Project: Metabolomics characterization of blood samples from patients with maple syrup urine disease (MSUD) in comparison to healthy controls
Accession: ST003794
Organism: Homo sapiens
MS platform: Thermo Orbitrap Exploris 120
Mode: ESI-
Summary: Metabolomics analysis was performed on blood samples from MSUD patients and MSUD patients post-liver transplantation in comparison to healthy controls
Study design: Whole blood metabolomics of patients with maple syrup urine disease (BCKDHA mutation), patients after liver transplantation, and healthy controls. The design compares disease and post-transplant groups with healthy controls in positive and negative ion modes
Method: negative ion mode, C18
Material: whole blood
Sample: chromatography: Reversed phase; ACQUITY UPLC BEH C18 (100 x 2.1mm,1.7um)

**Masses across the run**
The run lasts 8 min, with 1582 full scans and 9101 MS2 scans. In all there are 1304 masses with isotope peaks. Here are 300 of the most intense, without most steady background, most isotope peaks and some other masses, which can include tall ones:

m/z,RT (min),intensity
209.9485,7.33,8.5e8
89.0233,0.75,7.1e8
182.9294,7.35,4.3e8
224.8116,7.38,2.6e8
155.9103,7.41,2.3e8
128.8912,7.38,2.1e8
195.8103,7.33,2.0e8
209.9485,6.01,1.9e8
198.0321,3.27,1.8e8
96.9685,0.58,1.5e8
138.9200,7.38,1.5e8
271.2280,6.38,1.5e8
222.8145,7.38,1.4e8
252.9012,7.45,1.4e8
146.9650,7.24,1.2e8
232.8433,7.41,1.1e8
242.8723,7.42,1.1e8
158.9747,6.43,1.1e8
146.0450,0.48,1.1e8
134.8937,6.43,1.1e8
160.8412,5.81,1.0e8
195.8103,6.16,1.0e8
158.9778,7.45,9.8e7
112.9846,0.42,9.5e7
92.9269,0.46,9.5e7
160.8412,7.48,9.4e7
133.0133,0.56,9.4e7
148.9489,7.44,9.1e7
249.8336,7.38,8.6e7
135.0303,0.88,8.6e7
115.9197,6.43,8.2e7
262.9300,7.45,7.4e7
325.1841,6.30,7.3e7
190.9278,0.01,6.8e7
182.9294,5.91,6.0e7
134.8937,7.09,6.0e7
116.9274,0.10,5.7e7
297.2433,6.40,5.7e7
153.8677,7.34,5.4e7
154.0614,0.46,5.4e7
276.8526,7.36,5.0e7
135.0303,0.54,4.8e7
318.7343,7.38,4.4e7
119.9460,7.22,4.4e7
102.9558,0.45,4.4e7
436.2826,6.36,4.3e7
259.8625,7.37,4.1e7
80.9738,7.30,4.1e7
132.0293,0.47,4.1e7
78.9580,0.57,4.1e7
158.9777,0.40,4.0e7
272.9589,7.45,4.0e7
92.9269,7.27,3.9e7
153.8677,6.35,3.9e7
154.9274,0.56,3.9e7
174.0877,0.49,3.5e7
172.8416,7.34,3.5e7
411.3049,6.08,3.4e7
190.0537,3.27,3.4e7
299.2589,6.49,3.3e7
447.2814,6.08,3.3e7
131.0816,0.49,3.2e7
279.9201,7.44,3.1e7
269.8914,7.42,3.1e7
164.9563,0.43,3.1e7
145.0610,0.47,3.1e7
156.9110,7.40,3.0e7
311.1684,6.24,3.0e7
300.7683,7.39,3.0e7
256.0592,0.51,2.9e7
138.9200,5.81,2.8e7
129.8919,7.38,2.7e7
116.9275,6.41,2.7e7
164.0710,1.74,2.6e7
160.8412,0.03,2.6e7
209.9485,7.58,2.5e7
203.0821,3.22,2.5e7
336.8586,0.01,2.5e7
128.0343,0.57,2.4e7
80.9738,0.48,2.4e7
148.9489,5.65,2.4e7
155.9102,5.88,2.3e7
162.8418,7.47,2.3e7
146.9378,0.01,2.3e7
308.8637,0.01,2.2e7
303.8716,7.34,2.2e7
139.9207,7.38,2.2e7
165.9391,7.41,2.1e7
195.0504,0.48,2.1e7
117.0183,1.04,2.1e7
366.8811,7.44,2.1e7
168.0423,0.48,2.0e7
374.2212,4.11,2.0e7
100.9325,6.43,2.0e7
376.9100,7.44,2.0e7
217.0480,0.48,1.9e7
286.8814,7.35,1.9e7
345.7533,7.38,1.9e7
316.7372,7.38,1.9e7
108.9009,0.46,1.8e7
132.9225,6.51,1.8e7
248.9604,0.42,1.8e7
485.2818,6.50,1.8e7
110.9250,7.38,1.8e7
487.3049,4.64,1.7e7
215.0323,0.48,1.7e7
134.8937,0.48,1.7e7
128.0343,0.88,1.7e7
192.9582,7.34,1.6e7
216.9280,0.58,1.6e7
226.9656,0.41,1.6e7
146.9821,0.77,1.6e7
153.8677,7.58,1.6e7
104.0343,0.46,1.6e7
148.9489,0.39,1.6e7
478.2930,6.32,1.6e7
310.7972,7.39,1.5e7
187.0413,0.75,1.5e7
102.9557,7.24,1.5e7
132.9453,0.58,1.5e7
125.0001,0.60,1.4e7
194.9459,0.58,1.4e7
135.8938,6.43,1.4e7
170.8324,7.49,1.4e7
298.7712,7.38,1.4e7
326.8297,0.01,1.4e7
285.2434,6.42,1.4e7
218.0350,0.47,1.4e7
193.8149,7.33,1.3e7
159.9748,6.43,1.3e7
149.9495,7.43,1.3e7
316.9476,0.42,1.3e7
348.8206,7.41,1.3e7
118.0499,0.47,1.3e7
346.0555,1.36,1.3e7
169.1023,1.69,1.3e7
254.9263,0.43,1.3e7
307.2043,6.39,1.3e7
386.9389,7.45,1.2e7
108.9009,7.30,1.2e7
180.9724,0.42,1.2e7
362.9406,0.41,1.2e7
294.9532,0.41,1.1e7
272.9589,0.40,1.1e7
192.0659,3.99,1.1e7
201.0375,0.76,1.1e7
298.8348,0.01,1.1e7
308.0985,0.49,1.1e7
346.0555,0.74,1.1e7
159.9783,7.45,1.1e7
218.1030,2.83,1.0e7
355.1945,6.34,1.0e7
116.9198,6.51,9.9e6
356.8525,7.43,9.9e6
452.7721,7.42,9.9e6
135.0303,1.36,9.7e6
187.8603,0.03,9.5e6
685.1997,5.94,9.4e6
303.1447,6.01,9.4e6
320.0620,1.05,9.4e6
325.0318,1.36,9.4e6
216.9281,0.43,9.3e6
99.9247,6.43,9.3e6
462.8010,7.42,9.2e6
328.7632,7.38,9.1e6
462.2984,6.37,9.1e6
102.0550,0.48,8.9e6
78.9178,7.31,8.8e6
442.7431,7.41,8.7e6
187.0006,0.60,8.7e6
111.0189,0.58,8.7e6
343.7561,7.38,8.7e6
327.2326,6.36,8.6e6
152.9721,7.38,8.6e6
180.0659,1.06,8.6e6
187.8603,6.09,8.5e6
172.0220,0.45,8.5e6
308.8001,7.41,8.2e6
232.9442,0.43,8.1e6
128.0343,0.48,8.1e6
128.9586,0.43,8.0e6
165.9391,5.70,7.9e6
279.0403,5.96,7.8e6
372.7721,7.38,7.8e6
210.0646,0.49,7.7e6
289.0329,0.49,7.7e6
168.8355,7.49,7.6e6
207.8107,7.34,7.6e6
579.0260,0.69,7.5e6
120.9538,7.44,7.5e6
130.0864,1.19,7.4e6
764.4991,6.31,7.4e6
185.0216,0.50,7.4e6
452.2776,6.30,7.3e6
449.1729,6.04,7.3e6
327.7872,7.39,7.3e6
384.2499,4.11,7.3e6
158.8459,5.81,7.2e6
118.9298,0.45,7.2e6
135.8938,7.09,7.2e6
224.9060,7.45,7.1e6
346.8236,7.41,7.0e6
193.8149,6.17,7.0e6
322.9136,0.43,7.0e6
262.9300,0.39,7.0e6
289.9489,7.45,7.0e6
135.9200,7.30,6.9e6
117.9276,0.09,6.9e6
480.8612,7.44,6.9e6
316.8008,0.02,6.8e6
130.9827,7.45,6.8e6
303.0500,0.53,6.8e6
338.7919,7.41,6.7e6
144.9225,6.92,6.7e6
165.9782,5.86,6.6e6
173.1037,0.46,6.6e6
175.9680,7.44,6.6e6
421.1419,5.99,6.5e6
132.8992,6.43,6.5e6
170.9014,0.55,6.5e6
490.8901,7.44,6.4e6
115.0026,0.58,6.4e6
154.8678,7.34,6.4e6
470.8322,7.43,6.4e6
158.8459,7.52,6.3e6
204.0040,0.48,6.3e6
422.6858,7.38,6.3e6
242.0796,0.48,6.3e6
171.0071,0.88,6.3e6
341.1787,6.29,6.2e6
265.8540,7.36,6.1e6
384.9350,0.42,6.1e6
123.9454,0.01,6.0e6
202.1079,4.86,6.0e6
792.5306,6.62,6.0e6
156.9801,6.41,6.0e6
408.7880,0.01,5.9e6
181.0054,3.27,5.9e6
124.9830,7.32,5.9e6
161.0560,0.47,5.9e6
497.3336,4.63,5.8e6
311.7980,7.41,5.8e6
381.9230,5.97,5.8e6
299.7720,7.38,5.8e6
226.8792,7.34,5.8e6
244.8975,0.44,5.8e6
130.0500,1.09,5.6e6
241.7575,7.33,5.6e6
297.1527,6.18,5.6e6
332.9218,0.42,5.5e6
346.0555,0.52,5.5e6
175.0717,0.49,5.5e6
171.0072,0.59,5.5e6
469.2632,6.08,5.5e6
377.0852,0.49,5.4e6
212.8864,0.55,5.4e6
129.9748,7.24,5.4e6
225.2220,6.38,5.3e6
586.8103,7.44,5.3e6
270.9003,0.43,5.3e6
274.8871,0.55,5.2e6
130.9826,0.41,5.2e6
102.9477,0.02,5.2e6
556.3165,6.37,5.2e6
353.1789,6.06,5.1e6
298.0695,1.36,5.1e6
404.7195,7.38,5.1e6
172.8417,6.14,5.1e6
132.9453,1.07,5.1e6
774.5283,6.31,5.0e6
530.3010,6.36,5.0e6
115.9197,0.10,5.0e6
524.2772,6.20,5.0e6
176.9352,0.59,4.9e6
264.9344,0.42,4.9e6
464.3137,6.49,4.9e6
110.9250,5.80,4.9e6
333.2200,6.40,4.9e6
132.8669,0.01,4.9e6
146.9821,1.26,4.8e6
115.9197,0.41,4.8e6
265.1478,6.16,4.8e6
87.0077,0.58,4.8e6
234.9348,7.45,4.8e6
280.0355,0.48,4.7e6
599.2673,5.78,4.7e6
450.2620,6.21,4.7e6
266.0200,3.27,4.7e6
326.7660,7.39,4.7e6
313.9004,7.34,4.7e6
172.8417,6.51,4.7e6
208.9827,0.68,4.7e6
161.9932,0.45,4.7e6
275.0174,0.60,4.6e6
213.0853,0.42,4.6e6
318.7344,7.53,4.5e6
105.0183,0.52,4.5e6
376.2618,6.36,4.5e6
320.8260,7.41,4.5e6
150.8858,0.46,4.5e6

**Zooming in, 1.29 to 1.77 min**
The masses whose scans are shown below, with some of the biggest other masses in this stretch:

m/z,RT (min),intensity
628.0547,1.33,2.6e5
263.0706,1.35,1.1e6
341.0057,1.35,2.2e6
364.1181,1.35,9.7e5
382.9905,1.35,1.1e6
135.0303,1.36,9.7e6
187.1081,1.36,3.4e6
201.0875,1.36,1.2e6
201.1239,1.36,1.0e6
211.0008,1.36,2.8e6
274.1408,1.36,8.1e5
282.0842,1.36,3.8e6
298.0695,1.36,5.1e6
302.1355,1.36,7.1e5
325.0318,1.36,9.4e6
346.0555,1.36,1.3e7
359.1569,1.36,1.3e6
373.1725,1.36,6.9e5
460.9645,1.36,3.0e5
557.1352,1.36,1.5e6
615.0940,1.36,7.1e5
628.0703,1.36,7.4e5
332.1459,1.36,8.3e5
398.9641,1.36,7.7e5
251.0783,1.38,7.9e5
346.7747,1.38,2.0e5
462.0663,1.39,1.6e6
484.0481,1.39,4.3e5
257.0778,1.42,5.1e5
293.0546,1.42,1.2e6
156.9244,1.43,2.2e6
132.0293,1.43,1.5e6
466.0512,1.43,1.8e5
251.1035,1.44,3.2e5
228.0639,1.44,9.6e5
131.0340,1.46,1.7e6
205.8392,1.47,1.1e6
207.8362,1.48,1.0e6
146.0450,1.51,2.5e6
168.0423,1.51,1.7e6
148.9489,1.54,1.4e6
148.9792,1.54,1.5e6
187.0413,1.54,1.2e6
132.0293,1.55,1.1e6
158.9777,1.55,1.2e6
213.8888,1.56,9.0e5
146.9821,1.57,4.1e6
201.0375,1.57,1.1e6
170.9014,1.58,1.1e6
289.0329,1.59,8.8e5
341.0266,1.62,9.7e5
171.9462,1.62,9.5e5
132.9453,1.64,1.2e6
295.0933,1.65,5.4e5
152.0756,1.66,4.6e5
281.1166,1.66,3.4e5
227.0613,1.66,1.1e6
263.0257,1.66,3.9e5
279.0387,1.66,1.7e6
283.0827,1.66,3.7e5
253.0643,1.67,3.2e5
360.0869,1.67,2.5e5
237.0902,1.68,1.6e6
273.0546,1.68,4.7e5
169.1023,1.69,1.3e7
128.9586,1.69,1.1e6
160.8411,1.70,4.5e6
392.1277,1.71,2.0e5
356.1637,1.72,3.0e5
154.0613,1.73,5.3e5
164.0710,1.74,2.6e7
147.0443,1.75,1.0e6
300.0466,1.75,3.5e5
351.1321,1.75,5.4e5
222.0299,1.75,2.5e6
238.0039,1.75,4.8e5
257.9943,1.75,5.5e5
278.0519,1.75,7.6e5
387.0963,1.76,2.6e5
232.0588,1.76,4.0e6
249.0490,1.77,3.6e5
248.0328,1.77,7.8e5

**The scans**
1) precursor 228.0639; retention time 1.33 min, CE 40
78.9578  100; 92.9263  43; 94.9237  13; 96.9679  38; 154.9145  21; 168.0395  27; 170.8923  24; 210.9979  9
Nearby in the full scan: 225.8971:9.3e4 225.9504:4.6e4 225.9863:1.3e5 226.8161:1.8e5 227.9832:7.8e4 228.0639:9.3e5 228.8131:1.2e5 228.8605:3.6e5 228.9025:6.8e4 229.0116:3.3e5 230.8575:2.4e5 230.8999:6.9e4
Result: Best ion formula, uncertain: C6H15NO6P-. Another ion of the same compound would help confirm this.
Assigned peaks: 78.9578 O3P- loss of C6H15NO3; 96.9679 H2O4P- loss of C6H13NO2

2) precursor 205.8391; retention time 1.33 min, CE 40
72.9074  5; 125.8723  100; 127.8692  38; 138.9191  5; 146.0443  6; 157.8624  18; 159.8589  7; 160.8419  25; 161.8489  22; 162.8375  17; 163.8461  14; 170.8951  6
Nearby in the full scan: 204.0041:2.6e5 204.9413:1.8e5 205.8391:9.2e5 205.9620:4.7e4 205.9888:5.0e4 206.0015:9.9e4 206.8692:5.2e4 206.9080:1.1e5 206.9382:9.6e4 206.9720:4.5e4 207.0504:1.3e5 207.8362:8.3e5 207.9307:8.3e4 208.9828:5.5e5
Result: Reads as inorganic or metal-containing ion.

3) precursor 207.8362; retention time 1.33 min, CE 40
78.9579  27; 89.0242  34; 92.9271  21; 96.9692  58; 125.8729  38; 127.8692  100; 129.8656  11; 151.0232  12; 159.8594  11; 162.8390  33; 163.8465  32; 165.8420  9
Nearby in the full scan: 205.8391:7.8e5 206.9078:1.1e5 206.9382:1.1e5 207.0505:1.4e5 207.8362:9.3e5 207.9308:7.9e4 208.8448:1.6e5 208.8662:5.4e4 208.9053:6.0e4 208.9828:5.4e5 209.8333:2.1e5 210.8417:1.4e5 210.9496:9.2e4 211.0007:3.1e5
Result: Reads as inorganic or metal-containing ion.

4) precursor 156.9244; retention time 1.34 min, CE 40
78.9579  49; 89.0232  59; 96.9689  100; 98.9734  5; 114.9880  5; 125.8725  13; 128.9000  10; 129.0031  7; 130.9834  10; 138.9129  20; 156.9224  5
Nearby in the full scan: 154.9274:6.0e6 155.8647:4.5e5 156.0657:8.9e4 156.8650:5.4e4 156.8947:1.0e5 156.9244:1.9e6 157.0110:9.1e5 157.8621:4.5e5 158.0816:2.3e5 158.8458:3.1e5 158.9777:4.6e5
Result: Reads as inorganic or metal-containing ion.

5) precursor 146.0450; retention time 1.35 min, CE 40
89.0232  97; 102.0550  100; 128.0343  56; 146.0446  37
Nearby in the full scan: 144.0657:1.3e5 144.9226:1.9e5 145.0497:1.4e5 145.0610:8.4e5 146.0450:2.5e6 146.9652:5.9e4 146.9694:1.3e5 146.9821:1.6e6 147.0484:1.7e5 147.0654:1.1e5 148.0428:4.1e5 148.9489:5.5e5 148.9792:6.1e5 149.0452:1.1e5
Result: Ion C5H8NO4-, likely [M-H]- of C5H9NO4; structure open.
Assigned peaks: 89.0232 C3H5O3- loss of C2H3NO; 102.0550 C4H8NO2- loss of CO2; 128.0343 C5H6NO3- loss of H2O; 146.0446 precursor
Structure candidates for C5H9NO4 [M-H]-, most likely first: 39% glutamic acid, NC(CCC(=O)O)C(=O)O; 61% not listed

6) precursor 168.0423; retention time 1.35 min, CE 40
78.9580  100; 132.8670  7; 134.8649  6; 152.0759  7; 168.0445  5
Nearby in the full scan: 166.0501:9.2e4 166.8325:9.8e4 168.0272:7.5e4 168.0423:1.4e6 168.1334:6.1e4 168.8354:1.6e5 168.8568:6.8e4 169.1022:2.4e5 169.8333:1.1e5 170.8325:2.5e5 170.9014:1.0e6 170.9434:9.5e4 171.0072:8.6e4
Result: Best ion formula, uncertain: C4H11NO4P-.
Assigned peaks: 78.9580 O3P- loss of C4H11NO
Structure candidates for C4H12NO4P [M-H]-, most likely first: 41% Demanyl phosphate, CN(C)CCOP(=O)(O)O; 59% not listed

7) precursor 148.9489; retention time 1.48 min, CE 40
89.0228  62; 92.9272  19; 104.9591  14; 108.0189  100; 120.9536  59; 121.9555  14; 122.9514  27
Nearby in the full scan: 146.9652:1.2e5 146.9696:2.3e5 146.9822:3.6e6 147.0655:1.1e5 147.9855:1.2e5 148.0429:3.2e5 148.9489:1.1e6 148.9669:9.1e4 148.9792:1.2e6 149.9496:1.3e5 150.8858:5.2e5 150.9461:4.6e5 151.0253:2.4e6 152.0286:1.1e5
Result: Reads as inorganic or metal-containing ion. The spectrum may be mixed.

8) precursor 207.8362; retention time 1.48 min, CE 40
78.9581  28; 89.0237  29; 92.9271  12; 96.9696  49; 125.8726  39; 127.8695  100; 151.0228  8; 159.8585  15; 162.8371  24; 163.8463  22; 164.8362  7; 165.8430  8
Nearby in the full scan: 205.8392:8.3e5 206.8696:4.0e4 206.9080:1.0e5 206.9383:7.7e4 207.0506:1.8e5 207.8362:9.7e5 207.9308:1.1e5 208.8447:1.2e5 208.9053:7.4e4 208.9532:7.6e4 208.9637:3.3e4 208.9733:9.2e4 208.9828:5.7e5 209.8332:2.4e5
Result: Reads as inorganic or metal-containing ion.

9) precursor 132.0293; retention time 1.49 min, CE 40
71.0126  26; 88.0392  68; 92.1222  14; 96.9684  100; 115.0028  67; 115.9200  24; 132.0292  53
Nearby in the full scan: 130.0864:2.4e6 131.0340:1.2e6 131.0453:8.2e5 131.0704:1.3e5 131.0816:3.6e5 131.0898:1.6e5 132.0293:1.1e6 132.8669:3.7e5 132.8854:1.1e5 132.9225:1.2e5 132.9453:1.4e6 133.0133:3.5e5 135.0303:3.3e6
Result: Tentatively Aspartic acid, NC(CC(=O)O)C(=O)O (C4H7NO4, [M-H]-). Likely class: Carboxylic acids and derivatives.
Assigned peaks: 71.0126 C3H3O2- loss of CH3NO2; 88.0392 C3H6NO2- loss of CO2; 115.0028 C4H3O4- loss of NH3; 132.0292 precursor
Structure candidates for C4H7NO4 [M-H]-, most likely first: 66% Aspartic acid, NC(CC(=O)O)C(=O)O; 34% not listed

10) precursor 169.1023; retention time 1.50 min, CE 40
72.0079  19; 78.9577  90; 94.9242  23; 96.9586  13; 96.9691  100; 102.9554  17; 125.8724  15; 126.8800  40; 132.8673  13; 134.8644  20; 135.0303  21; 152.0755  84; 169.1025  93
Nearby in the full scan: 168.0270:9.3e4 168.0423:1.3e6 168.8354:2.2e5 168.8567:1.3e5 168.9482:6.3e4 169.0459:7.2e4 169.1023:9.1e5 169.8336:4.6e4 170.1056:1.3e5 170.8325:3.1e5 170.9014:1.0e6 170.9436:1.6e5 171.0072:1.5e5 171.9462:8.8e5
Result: Losses from the precursor: NH3 to 152.0755.

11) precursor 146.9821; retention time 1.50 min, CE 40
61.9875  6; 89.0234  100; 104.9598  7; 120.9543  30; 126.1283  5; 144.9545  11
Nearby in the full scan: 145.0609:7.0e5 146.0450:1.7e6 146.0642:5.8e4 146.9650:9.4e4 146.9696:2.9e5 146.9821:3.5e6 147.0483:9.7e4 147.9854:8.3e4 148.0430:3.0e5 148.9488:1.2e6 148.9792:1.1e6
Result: Unknown.

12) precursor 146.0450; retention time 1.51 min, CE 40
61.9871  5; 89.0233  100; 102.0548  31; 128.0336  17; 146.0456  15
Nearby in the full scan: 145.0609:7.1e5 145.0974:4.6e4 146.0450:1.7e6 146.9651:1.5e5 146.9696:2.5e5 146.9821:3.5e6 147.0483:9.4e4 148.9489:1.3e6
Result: Ion C5H8NO4-, likely [M-H]- of C5H9NO4; structure open.
Assigned peaks: 89.0233 C3H5O3- loss of C2H3NO; 102.0548 C4H8NO2- loss of CO2; 128.0336 C5H6NO3- loss of H2O; 146.0456 precursor
Structure candidates for C5H9NO4 [M-H]-, most likely first: 39% glutamic acid, NC(CCC(=O)O)C(=O)O; 61% not listed

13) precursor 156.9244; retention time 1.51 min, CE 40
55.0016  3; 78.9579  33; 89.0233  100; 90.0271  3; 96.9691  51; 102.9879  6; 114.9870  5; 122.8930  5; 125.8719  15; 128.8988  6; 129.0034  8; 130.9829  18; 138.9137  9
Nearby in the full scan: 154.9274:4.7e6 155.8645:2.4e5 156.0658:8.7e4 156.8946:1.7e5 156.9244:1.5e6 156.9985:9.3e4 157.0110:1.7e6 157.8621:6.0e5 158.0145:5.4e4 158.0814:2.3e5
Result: Reads as inorganic or metal-containing ion. The spectrum may be mixed.

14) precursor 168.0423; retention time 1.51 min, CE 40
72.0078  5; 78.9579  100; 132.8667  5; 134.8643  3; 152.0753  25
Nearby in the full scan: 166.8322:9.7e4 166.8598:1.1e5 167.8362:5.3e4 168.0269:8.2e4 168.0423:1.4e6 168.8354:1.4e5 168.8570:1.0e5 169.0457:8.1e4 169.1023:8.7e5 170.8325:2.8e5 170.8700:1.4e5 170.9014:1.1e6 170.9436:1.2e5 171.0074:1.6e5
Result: Best ion formula, uncertain: C4H11NO4P-.
Assigned peaks: 78.9579 O3P- loss of C4H11NO
Structure candidates for C4H12NO4P [M-H]-, most likely first: 41% Demanyl phosphate, CN(C)CCOP(=O)(O)O; 59% not listed

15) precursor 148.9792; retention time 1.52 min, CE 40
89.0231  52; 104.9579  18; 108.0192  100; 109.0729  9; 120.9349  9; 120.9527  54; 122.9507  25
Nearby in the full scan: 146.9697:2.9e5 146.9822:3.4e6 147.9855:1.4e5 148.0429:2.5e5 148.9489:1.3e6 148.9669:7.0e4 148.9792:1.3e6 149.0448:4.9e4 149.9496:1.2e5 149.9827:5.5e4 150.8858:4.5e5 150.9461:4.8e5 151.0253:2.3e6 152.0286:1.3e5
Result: Unassigned. The spectrum may be mixed.

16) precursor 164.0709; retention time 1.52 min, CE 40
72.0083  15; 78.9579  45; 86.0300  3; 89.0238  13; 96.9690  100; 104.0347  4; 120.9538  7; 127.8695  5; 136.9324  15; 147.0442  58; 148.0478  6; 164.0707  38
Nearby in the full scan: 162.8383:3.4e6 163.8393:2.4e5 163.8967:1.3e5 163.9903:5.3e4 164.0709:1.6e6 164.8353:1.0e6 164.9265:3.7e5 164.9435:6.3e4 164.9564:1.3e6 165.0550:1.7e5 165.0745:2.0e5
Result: Ion formula C9H10NO2-; adduct and structure open. This scan alone may not settle the call. Some main peaks are unassigned, so the spectrum may be mixed.

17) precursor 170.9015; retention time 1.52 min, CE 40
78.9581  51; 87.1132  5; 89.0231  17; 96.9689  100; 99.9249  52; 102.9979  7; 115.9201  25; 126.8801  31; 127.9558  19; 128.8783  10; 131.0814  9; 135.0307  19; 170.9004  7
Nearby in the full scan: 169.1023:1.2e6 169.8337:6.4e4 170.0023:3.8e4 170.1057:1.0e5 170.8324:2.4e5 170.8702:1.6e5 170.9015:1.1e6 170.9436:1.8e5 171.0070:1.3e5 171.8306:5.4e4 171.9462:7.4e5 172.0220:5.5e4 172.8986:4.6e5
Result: Reads as inorganic or metal-containing ion.

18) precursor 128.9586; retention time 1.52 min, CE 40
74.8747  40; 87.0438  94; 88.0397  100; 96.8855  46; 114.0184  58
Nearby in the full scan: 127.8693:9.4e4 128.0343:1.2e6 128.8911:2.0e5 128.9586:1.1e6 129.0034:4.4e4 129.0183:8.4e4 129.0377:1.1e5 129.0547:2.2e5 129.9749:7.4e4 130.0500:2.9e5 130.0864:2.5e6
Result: Best ion formula, uncertain: C3HN2S2-. Some main peaks are unassigned, so the spectrum may be mixed.

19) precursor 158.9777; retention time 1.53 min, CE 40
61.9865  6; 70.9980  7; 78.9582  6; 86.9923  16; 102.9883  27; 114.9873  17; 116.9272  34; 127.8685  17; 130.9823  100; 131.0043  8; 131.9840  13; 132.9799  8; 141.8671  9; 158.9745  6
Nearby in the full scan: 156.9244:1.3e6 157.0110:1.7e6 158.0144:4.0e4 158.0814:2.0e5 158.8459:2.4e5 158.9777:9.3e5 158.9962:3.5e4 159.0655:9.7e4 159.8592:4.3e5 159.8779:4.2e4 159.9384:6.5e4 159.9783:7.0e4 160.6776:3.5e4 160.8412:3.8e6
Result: Losses from the precursor: CO to 130.9823, CO2 to 114.9873.

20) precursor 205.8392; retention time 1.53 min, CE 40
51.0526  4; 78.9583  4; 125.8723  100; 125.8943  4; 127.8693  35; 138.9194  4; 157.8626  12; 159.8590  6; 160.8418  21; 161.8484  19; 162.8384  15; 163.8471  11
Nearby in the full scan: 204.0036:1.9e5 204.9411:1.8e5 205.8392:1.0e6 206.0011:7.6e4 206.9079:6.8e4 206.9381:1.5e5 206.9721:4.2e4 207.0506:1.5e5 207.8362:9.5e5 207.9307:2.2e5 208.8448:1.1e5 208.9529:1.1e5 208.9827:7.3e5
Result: Reads as inorganic or metal-containing ion.

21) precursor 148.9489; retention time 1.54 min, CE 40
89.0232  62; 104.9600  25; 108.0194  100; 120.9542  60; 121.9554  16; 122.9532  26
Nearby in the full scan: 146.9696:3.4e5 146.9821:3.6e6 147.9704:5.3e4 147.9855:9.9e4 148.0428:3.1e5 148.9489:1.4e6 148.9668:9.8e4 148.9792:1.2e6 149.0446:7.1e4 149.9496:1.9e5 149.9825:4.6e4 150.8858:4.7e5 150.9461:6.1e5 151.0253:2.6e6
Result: Reads as inorganic or metal-containing ion.

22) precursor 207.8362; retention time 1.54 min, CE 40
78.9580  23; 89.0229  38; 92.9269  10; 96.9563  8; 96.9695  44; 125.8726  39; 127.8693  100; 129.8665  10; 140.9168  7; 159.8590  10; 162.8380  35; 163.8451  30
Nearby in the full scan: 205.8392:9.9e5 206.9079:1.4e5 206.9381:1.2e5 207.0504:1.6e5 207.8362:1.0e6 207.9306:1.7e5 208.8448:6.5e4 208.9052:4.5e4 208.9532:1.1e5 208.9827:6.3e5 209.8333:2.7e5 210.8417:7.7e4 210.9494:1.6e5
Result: Reads as inorganic or metal-containing ion.

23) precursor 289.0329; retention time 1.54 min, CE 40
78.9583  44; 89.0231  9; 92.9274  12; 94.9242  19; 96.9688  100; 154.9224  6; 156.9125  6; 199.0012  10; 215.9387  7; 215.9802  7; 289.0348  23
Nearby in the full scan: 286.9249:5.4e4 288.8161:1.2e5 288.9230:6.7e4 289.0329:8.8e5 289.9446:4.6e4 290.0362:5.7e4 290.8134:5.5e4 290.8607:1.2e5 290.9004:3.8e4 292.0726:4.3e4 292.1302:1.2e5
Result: Tentatively Sedoheptulose 7-phosphate, O=C(CO)C(O)C(O)C(O)C(O)COP(=O)(O)O (C7H15O10P, [M-H]-). This scan alone may not settle the call.
Assigned peaks: 78.9583 O3P-; 89.0231 C3H5O3-; 96.9688 H2O4P- loss of C7H12O6
Structure candidates for C7H15O10P [M-H]-, most likely first: 51% Sedoheptulose 7-phosphate, O=C(CO)C(O)C(O)C(O)C(O)COP(=O)(O)O; 4% O=P(O)(O)OCC1OC(O)(CO)C(O)C(O)C1O; 45% not listed

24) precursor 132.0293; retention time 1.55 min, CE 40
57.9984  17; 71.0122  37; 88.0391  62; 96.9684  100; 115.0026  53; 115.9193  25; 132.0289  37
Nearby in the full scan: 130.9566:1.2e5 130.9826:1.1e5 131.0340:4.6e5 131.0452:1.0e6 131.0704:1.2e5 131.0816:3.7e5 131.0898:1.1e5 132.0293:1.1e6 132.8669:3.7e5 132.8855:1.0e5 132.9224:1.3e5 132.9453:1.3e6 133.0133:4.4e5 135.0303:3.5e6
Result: Tentatively Aspartic acid, NC(CC(=O)O)C(=O)O (C4H7NO4, [M-H]-). Some main peaks are unassigned, so the spectrum may be mixed.

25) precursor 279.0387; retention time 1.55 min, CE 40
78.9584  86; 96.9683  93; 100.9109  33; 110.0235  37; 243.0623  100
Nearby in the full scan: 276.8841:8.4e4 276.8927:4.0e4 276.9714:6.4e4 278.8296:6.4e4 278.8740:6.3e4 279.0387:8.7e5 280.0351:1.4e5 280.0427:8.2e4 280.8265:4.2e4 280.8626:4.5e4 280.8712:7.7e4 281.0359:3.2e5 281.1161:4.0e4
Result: Best ion formula, uncertain: C8H12N2O7P-.
Assigned peaks: 78.9584 O3P-; 96.9683 H2O4P- loss of C8H10N2O3; 110.0235 C5H4NO2- loss of C3H8NO5P
Structure candidates for C6H9N2O5P [M+CH3COO]-, most likely first: 12% Imidazole acetol phosphate, O=C(COP(=O)(O)O)Cc1c[nH]cn1; 88% not listed

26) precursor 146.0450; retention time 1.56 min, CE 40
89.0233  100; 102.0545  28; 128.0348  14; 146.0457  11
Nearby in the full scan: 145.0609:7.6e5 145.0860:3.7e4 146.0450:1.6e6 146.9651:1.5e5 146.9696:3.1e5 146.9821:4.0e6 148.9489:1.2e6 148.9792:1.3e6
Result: Ion C5H8NO4-, likely [M-H]- of C5H9NO4; structure open.
Assigned peaks: 89.0233 C3H5O3- loss of C2H3NO; 102.0545 C4H8NO2- loss of CO2; 128.0348 C5H6NO3- loss of H2O; 146.0457 precursor
Structure candidates for C5H9NO4 [M-H]-, most likely first: 39% glutamic acid, NC(CCC(=O)O)C(=O)O; 61% not listed

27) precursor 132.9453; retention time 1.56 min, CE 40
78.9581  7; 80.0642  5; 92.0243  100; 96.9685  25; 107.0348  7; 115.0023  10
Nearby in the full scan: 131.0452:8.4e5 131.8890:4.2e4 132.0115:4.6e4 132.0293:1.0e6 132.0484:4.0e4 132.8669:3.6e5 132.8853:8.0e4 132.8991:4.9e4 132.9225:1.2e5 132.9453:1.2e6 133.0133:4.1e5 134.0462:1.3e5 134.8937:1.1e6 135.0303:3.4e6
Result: Losses from the precursor: HCl to 96.9685.

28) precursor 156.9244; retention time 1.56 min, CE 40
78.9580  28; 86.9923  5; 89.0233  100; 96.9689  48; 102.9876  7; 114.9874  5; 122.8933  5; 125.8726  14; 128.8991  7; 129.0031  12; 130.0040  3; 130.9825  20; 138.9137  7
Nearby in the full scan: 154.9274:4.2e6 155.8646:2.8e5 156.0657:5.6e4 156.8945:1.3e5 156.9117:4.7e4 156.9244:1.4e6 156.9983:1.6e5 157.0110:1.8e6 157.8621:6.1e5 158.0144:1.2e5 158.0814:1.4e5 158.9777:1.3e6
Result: Reads as inorganic or metal-containing ion. The spectrum may be mixed.

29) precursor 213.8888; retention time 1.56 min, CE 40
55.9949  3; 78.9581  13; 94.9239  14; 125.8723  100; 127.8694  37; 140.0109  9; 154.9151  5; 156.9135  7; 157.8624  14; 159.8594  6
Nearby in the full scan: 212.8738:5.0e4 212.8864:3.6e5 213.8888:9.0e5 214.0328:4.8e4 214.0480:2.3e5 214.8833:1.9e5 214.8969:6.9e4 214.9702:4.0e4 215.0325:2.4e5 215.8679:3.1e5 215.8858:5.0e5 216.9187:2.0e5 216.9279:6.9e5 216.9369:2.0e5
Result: Reads as inorganic or metal-containing ion.

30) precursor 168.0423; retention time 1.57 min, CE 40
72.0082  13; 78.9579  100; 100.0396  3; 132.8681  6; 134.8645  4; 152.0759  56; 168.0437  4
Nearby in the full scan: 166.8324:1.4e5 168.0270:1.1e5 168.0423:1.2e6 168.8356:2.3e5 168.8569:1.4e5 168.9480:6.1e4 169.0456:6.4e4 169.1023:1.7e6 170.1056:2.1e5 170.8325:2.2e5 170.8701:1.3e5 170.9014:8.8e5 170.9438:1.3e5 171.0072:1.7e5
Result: Best ion formula, uncertain: C4H11NO4P-.
Assigned peaks: 78.9579 O3P- loss of C4H11NO; 168.0437 precursor
Structure candidates for C4H12NO4P [M-H]-, most likely first: 41% Demanyl phosphate, CN(C)CCOP(=O)(O)O; 59% not listed

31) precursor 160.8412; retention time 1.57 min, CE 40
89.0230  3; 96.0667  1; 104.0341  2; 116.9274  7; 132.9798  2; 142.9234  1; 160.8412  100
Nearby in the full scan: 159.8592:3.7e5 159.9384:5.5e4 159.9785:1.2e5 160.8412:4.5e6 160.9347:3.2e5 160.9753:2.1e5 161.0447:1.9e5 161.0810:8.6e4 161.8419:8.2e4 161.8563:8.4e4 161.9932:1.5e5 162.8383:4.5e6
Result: Reads as inorganic or metal-containing ion.

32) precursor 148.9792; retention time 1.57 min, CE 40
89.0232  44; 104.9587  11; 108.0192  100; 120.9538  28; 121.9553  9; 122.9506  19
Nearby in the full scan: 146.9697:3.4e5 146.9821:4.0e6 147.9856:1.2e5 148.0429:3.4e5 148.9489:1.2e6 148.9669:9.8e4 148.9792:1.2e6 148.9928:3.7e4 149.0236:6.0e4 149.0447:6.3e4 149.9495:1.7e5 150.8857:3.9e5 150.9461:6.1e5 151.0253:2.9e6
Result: Unassigned. The spectrum may be mixed.

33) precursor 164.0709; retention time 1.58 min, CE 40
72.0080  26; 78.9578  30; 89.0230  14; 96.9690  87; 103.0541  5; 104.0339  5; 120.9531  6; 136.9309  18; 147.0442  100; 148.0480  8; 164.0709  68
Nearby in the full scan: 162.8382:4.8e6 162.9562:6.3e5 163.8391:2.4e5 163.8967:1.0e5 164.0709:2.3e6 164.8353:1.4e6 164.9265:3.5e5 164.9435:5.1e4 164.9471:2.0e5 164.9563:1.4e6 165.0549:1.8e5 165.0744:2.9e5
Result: Best structure, with high confidence: Phenylalanine, NC(Cc1ccccc1)C(=O)O (C9H11NO2, [M-H]-).

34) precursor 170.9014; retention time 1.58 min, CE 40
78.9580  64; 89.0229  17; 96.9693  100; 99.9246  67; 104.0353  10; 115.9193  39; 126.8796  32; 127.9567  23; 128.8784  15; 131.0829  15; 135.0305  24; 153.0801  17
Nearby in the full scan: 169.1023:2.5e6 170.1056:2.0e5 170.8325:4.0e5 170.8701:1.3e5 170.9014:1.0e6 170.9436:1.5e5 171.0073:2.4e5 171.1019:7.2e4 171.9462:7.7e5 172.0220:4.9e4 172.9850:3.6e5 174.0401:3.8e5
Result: Reads as inorganic or metal-containing ion. The spectrum may be mixed.

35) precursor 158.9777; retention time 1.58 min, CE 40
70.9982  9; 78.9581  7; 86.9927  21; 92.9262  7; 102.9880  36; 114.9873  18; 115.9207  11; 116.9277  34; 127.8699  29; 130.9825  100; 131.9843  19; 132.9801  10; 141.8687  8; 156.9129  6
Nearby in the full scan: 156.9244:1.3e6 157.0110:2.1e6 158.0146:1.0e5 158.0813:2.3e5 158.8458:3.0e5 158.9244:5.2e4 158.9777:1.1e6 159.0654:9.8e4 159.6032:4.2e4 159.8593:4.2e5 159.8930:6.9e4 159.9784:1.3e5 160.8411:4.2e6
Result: Losses from the precursor: CO to 130.9825, CO2 to 114.9873.

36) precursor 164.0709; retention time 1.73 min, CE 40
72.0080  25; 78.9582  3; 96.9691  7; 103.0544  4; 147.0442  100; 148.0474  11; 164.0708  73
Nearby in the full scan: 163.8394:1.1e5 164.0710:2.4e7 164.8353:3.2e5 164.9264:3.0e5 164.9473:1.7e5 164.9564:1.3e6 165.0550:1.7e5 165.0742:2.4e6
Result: [M-H]-, C9H11NO2, NC(Cc1ccccc1)C(=O)O, Phenylalanine [level 2].
Assigned peaks: 72.0080 C2H2NO2- loss of C7H8; 147.0442 C9H7O2- loss of NH3; 164.0708 precursor

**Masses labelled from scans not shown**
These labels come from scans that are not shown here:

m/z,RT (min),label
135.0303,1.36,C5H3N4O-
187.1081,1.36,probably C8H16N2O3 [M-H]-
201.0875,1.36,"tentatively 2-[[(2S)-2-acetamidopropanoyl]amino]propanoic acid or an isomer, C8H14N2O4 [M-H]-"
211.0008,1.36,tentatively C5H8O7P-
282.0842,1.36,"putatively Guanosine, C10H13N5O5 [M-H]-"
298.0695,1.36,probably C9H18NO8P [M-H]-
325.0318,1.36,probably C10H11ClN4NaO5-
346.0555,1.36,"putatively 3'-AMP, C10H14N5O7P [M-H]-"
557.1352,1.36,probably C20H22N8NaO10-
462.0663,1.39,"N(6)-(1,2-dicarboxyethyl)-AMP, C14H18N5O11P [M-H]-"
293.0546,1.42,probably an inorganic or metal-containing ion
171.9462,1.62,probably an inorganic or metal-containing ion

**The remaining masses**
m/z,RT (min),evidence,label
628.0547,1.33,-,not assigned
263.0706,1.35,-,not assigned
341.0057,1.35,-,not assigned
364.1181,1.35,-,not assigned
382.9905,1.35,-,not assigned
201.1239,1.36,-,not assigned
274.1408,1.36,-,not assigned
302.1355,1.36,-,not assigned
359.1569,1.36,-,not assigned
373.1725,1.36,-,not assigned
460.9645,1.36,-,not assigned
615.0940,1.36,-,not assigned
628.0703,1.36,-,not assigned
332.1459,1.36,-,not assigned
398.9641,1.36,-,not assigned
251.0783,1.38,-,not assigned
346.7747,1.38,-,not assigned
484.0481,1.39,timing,"probably [M+Na-2H]- of the molecule that gives 462.0663 (N(6)-(1,2-dicarboxyethyl)-AMP)"
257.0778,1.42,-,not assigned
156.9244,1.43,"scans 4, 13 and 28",probably an inorganic or metal-containing ion
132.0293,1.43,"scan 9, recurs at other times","tentatively Aspartic acid, C4H7NO4 [M-H]- (perhaps background, or a peak's tail)"
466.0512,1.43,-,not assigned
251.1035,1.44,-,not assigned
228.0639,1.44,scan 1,tentatively C6H15NO6P-
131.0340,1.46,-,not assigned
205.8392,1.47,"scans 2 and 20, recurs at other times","probably an inorganic or metal-containing ion (perhaps background, or a peak's tail)"
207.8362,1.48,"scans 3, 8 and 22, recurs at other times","probably an inorganic or metal-containing ion (perhaps background, or a peak's tail)"
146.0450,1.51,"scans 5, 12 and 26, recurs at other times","probably C5H9NO4 [M-H]- (perhaps background, or a peak's tail)"
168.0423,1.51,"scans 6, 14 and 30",tentatively C4H11NO4P-
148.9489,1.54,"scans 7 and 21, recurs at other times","probably an inorganic or metal-containing ion (perhaps background, or a peak's tail)"
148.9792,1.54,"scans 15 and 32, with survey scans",probably an isotope peak of 146.9821
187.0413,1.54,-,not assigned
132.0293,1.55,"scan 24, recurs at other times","tentatively Aspartic acid, C4H7NO4 [M-H]- (the spectrum may be mixed) (perhaps background, or a peak's tail)"
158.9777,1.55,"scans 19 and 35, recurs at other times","not assigned (perhaps background, or a peak's tail)"
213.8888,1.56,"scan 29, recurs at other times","probably an inorganic or metal-containing ion (perhaps background, or a peak's tail)"
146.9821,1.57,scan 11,not assigned
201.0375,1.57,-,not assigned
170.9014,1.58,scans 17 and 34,probably an inorganic or metal-containing ion
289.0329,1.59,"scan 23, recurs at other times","tentatively Sedoheptulose 7-phosphate, C7H15O10P [M-H]- (perhaps background, or a peak's tail)"
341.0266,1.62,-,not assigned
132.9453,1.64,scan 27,not assigned
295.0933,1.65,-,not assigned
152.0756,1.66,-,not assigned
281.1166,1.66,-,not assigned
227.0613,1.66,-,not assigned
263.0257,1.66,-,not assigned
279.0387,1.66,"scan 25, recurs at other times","tentatively C8H12N2O7P- (perhaps background, or a peak's tail)"
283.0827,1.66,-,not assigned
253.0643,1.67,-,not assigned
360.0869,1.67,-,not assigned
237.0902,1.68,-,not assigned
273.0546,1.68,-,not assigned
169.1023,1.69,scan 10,not assigned
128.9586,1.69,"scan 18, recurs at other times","tentatively C3HN2S2- (the spectrum may be mixed) (perhaps background, or a peak's tail)"
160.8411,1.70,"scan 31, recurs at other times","probably an inorganic or metal-containing ion (perhaps background, or a peak's tail)"
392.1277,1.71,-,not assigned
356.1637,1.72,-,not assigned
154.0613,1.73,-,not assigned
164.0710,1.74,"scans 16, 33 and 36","likely Phenylalanine, C9H11NO2 [M-H]-"
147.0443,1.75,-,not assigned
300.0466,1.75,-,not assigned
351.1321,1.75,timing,probably [2M+Na-2H]- of the molecule that gives 164.0710 (likely Phenylalanine)
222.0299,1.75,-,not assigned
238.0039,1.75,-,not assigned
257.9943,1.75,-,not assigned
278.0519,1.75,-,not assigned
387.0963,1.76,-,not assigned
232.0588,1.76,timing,probably [M-H+HCOONa]- of the molecule that gives 164.0710 (likely Phenylalanine)
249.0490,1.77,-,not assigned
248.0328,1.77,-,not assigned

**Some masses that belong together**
- At 1.39 min, 2 masses probably come from one molecule, N(6)-(1,2-dicarboxyethyl)-AMP (C14H18N5O11P): 462.0663 [M-H]- and 484.0481 [M+Na-2H]-.
- At 1.74 min, 3 masses probably come from one molecule, likely Phenylalanine (C9H11NO2): 164.0710 [M-H]-, 232.0588 [M-H+HCOONa]- and 351.1321 [2M+Na-2H]-.